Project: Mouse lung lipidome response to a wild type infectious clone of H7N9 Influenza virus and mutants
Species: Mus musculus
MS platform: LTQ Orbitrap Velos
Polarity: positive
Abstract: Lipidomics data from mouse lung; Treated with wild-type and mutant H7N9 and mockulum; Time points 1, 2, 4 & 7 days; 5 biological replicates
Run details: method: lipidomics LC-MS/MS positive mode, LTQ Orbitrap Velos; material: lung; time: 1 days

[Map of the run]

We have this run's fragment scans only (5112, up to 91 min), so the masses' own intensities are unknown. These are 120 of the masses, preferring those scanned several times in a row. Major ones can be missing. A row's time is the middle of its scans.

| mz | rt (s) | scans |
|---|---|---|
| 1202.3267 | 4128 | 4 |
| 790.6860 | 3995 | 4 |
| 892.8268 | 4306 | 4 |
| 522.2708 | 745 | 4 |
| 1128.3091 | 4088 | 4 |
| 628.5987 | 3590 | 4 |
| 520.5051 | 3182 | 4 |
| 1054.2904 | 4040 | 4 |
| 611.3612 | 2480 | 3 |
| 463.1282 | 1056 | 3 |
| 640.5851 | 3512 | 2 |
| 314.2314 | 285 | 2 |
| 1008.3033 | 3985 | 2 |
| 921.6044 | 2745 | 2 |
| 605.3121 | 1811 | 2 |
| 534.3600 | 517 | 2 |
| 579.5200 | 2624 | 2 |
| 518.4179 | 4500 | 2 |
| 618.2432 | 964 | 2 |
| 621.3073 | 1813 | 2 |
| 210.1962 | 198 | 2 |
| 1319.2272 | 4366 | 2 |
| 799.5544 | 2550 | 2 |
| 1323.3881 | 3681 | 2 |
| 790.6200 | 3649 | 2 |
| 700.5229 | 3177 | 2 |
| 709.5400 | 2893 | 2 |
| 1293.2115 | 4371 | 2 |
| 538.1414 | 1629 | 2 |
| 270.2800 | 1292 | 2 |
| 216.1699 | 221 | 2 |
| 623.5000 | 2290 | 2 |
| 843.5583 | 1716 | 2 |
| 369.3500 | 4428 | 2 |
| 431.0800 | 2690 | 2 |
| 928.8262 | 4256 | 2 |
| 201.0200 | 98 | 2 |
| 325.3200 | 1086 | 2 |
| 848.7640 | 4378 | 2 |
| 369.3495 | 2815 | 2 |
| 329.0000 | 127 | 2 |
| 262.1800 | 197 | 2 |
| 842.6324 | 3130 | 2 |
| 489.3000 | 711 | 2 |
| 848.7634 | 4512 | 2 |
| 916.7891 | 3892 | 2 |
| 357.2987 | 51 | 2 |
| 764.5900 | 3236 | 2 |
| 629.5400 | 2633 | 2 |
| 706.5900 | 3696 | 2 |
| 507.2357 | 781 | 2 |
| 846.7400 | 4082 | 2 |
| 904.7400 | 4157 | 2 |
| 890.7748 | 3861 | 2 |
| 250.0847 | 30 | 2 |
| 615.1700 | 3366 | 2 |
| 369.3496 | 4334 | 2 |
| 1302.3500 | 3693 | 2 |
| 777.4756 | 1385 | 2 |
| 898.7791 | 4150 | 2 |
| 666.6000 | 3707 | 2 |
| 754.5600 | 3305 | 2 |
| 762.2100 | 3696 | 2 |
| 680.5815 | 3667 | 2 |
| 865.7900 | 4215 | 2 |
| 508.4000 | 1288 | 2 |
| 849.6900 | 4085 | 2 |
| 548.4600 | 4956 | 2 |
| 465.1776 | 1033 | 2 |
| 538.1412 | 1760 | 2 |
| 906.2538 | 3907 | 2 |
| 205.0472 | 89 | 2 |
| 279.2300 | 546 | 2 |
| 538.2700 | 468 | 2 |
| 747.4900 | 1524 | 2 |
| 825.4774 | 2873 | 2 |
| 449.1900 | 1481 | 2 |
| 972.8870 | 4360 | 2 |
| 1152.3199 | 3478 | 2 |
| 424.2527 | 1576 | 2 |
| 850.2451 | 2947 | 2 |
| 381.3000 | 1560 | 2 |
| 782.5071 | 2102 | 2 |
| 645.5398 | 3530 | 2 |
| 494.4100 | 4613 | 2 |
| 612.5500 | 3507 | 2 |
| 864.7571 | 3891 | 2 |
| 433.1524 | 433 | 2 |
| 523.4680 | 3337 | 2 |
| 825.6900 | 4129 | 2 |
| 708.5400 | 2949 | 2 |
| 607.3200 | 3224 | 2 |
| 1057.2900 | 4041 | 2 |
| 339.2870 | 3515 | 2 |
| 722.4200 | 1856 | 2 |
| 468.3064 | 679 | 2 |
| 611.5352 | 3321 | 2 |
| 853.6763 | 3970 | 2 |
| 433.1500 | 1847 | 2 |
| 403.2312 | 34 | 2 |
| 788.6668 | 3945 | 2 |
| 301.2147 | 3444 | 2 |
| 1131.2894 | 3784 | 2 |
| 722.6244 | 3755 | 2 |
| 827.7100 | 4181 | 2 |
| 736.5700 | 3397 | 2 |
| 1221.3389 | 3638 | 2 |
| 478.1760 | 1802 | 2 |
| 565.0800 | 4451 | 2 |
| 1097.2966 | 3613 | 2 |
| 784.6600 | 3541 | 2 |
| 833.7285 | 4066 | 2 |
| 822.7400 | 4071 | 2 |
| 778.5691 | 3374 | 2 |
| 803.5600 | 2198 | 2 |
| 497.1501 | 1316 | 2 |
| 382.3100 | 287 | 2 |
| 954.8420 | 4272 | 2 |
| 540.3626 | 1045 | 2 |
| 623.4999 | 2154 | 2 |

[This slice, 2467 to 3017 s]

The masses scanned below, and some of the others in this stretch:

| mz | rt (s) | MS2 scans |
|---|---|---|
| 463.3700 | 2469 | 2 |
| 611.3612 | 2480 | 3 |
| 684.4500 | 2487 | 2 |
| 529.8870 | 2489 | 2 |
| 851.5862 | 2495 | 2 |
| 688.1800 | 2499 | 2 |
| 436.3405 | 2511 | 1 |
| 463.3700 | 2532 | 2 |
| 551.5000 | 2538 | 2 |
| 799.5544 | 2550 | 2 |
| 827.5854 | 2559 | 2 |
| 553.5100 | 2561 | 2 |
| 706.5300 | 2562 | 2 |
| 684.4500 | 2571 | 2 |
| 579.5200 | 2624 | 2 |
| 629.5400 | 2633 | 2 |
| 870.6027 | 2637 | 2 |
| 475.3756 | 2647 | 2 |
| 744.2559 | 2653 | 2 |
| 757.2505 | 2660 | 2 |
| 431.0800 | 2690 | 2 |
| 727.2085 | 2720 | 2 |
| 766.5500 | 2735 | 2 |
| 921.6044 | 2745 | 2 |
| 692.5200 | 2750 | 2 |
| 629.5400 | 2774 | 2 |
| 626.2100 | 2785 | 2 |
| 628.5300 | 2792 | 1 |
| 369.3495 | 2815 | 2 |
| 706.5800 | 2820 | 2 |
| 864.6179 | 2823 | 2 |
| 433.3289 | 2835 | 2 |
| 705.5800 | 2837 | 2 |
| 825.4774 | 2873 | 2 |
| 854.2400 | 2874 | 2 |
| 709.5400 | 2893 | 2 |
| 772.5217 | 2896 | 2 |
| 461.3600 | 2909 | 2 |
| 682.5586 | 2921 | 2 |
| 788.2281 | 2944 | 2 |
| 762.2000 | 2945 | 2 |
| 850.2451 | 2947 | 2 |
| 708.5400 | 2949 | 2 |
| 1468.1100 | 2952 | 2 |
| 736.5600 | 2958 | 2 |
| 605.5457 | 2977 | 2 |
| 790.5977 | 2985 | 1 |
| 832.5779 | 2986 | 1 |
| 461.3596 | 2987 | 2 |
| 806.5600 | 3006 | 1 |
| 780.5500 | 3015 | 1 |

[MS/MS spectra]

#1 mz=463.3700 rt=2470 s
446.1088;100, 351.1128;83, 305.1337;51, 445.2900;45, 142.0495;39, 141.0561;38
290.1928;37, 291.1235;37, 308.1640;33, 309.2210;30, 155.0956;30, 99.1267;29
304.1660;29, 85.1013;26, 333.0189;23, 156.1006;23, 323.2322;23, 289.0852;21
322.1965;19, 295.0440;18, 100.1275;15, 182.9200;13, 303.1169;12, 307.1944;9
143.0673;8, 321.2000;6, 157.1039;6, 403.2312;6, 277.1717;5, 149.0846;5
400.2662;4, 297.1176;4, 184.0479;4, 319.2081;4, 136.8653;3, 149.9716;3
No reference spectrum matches. Formula: undetermined. Fragments with one fitting formula: 142.0495 C6H8NO3+, 85.1013 C6H13+.

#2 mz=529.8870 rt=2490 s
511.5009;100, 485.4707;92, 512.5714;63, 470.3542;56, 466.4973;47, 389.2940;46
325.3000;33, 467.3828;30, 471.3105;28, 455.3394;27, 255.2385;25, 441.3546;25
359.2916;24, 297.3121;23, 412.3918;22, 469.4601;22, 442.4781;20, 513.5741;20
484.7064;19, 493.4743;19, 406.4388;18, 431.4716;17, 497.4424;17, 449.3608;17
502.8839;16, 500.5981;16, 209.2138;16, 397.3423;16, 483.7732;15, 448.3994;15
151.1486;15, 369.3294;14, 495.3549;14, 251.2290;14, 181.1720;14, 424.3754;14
Likely inorganic or metal-containing ion. This scan alone may not settle the call. Confidence 0.78.

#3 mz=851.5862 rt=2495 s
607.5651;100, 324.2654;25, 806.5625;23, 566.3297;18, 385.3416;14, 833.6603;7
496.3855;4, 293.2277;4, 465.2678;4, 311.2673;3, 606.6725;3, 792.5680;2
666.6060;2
Best ion formula, uncertain: C45H87O12S+. Confidence 0.59.
Fragment ions: 607.5651: C39H75O4+

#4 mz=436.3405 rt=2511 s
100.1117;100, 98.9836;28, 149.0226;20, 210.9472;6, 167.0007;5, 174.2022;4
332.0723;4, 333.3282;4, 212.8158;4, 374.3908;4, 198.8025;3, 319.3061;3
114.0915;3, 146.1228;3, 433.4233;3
Best ion formula, uncertain: C26H46NO4+. Another ion of the same compound would help confirm this. Confidence 0.57.
Fragment ions: 149.0226: C8H5O3+

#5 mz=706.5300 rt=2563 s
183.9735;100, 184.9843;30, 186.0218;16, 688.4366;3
The ion is C38H77NO8P+. This scan alone may not settle the call. Some main peaks are unassigned, so the spectrum may be mixed.

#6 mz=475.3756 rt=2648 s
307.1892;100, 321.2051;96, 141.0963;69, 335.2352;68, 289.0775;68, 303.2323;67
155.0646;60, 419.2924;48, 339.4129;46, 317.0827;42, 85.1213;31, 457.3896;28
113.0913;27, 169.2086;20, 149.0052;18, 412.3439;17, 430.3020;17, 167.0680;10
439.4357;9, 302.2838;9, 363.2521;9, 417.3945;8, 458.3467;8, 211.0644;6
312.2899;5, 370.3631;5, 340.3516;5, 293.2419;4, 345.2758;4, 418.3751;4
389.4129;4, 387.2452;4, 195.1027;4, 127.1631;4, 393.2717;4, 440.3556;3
Best ion formula, uncertain: C30H51O4+. Some main peaks are unassigned, so the spectrum may be mixed.

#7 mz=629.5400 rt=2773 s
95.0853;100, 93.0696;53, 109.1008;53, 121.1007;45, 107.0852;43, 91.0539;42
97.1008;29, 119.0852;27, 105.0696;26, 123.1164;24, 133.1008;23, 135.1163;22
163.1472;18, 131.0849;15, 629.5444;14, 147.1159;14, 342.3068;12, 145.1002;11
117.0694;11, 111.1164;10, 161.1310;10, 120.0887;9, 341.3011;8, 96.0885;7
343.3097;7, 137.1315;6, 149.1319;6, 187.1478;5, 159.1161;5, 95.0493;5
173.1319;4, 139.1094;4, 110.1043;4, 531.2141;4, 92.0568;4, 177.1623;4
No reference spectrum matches. Candidate ion formulas, none certain: C36H73N2O6+ 0.23. Fragments with one fitting formula: 163.1472 C12H19+, 161.1310 C12H17+, 159.1161 C12H15+, 149.1319 C11H17+, 147.1159 C11H15+, 145.1002 C11H13+, 137.1315 C10H17+, 135.1163 C10H15+, 133.1008 C10H13+, 131.0849 C10H11+, 123.1164 C9H15+, 121.1007 C9H13+, 119.0852 C9H11+, 117.0694 C9H9+, 111.1164 C8H15+, 109.1008 C8H13+, 107.0852 C8H11+, 105.0696 C8H9+, 97.1008 C7H13+, 95.0853 C7H11+, 95.0493 C6H7O+, 93.0696 C7H9+, 91.0539 C7H7+. Often a marker: 91.0539 (benzyl or tropylium); isomers are possible.

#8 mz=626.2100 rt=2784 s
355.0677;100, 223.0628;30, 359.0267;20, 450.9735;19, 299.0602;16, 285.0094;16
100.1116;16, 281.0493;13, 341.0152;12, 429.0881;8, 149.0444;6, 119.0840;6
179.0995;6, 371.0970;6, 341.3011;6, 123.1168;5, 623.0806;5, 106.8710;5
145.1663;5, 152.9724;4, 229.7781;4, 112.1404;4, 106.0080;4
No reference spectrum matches. Formula: undetermined. Fragments with one fitting formula: 123.1168 C9H15+, 100.1116 C6H14N+.

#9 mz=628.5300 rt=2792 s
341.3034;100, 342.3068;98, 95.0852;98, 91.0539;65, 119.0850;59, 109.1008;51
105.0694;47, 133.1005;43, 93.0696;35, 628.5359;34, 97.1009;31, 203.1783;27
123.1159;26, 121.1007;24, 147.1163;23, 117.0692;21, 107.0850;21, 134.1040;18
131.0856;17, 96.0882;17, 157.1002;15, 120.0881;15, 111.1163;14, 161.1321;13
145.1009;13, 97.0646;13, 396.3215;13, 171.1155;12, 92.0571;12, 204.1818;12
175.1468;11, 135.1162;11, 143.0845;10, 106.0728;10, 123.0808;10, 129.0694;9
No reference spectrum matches. Formula: undetermined. Fragments with one fitting formula: 171.1155 C13H15+, 161.1321 C12H17+, 157.1002 C12H13+, 147.1163 C11H15+, 145.1009 C11H13+, 143.0845 C11H11+, 135.1162 C10H15+, 133.1005 C10H13+, 131.0856 C10H11+, 129.0694 C10H9+, 123.1159 C9H15+, 121.1007 C9H13+, 119.0850 C9H11+, 117.0692 C9H9+, 111.1163 C8H15+, 109.1008 C8H13+, 107.0850 C8H11+, 105.0694 C8H9+, 97.1009 C7H13+, 97.0646 C6H9O+, 95.0852 C7H11+, 93.0696 C7H9+, 91.0539 C7H7+. Often a marker: 91.0539 (benzyl or tropylium); isomers are possible.

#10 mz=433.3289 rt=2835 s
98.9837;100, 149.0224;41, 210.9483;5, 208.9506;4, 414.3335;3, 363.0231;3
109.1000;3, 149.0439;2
Best ion formula, uncertain: C27H45O4+. This scan alone may not settle the call. Some main peaks are unassigned, so the spectrum may be mixed.

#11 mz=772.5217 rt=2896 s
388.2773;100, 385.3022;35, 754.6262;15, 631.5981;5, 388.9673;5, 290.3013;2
The ion is C45H75NO7P+. This scan alone may not settle the call.

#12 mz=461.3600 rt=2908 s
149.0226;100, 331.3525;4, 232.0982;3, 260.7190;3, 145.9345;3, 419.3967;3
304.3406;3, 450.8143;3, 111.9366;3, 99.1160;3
Best ion formula, uncertain: C29H49O4+. Confidence 0.63.
Fragment ions: 149.0226: C8H5O3+
Possible structures for C29H48O4 [M+H]+ (probability): 1-O-decyl 2-O-undecyl benzene-1,2-dicarboxylate, CCCCCCCCCCCOC(=O)c1ccccc1C(=O)OCCCCCCCCCC, p=16%; 2-O-hexan-3-yl 1-O-pentadecyl benzene-1,2-dicarboxylate, CCCCCCCCCCCCCCCOC(=O)c1ccccc1C(=O)OC(CC)CCC, p=3%; not listed, p=81%

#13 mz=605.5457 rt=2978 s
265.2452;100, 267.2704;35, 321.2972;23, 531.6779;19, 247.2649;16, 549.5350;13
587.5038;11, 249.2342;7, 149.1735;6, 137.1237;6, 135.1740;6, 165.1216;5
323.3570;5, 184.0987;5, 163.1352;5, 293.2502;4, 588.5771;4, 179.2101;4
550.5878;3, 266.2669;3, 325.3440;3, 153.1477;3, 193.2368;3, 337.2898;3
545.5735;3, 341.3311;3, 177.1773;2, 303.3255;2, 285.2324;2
The ion is C39H73O4+. This scan alone may not settle the call.

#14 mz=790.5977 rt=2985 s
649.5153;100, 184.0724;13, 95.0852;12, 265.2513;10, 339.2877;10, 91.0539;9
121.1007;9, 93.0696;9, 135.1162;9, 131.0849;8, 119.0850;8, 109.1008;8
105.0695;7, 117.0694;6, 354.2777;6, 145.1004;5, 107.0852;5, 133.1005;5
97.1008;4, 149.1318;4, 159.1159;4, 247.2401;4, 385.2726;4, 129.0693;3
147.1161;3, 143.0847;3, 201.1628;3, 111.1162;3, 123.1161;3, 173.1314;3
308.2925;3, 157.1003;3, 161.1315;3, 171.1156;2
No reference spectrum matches. Formula: undetermined. Fragments with one fitting formula: 145.1004 C11H13+, 135.1162 C10H15+, 133.1005 C10H13+, 131.0849 C10H11+, 121.1007 C9H13+, 119.0850 C9H11+, 117.0694 C9H9+, 109.1008 C8H13+, 107.0852 C8H11+, 105.0695 C8H9+, 95.0852 C7H11+, 93.0696 C7H9+, 91.0539 C7H7+.

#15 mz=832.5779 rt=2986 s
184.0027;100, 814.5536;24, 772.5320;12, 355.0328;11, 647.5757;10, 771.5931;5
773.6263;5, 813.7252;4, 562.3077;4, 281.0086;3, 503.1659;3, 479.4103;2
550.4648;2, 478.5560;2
C48H83NO8P+; most likely C48H82NO8P as [M+H]+. No structure assigned. This scan alone may not settle the call. Confidence 0.72.
Fragment ions: 647.5757: C45H75O2+

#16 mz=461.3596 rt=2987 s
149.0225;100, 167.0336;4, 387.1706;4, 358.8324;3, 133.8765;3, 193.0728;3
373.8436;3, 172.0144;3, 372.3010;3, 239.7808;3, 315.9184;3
C29H49O4+; most likely C29H48O4 as [M+H]+. No structure assigned. Confidence 0.89.
Fragment ions: 167.0336: C8H7O4+; 149.0225: C8H5O3+
Possible structures for C29H48O4 [M+H]+ (probability): 1-O-decyl 2-O-undecyl benzene-1,2-dicarboxylate, CCCCCCCCCCCOC(=O)c1ccccc1C(=O)OCCCCCCCCCC, p=16%; 2-henicosoxycarbonylbenzoic acid, CCCCCCCCCCCCCCCCCCCCCOC(=O)c1ccccc1C(=O)O, p=10%; 2-O-heptan-2-yl 1-O-tetradecyl benzene-1,2-dicarboxylate, CCCCCCCCCCCCCCOC(=O)c1ccccc1C(=O)OC(C)CCCCC, p=3%; not listed, p=71%

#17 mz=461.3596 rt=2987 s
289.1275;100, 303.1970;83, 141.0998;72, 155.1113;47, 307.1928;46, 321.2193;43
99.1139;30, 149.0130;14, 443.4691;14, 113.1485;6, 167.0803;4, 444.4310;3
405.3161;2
The ion is C29H49O4+. This scan alone may not settle the call. Some main peaks are unassigned, so the spectrum may be mixed.

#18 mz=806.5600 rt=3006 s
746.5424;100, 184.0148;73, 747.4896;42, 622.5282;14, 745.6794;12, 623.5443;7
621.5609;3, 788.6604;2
A weak lead: PC 38:6, C46H80NO8P, [M+H]+. This scan alone may not settle the call. Confidence 0.66.
Fragment ions: 747.4896: C43H72O8P+; 746.5424: C44H77NO6P+; 622.5282: C38H73NO3P+; 184.0148: C7H7NO3P+

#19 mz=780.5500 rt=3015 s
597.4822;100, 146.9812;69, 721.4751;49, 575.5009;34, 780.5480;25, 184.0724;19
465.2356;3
C42H80NNaO8P+; most likely C42H80NO8P as [M+Na]+. No structure assigned. Confidence 0.83.
Fragment ions: 780.5480: C42H80NNaO8P+ precursor; 721.4751: C39H71NaO8P+; 146.9812: C2H5NaO4P+

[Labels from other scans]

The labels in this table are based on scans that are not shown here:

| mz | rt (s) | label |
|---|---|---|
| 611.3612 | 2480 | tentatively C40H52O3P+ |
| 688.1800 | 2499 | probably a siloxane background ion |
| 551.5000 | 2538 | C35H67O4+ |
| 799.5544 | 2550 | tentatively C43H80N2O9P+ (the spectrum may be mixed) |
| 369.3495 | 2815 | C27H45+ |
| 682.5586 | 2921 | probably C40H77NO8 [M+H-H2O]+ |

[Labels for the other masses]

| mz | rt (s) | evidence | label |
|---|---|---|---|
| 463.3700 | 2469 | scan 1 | unassigned |
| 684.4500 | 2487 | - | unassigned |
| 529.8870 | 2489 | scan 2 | probably an inorganic or metal-containing ion |
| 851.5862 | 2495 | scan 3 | tentatively C45H87O12S+ |
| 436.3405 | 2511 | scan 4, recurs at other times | tentatively C26H46NO4+ (perhaps background, or a peak's tail) |
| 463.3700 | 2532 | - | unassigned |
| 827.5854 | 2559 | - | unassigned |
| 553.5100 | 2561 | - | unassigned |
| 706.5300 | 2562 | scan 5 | probably C38H77NO8P+ (the spectrum may be mixed) |
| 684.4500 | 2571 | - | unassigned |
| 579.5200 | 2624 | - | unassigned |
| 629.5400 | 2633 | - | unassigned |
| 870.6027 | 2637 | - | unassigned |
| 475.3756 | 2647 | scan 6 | tentatively C30H51O4+ (the spectrum may be mixed) |
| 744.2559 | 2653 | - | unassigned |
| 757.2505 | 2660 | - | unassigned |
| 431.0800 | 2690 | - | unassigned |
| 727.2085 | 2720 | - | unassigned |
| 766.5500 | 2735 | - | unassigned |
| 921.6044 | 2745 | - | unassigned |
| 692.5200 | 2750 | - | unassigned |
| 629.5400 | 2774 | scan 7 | unassigned |
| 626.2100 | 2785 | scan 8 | unassigned |
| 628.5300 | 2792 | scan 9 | unassigned |
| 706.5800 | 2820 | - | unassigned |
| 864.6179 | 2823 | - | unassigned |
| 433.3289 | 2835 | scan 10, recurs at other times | tentatively C27H45O4+ (the spectrum may be mixed) (perhaps background, or a peak's tail) |
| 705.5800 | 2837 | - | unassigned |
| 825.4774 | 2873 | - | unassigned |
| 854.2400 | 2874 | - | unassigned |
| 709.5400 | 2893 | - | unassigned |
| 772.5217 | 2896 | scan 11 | probably C45H75NO7P+ |
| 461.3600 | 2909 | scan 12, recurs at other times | tentatively C29H49O4+ (perhaps background, or a peak's tail) |
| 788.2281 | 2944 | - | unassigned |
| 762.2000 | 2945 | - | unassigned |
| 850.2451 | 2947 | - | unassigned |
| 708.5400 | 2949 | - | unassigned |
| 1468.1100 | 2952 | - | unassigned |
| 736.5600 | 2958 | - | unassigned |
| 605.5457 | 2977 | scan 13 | probably C39H73O4+ |
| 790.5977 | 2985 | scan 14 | unassigned |
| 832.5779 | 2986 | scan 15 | probably C48H82NO8P [M+H]+ |
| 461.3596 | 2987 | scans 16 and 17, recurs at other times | probably C29H48O4 [M+H]+ (perhaps background, or a peak's tail) |
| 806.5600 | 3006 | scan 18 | tentatively PC 38:6, C46H80NO8P [M+H]+ |
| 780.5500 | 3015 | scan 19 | probably C42H80NO8P [M+Na]+ |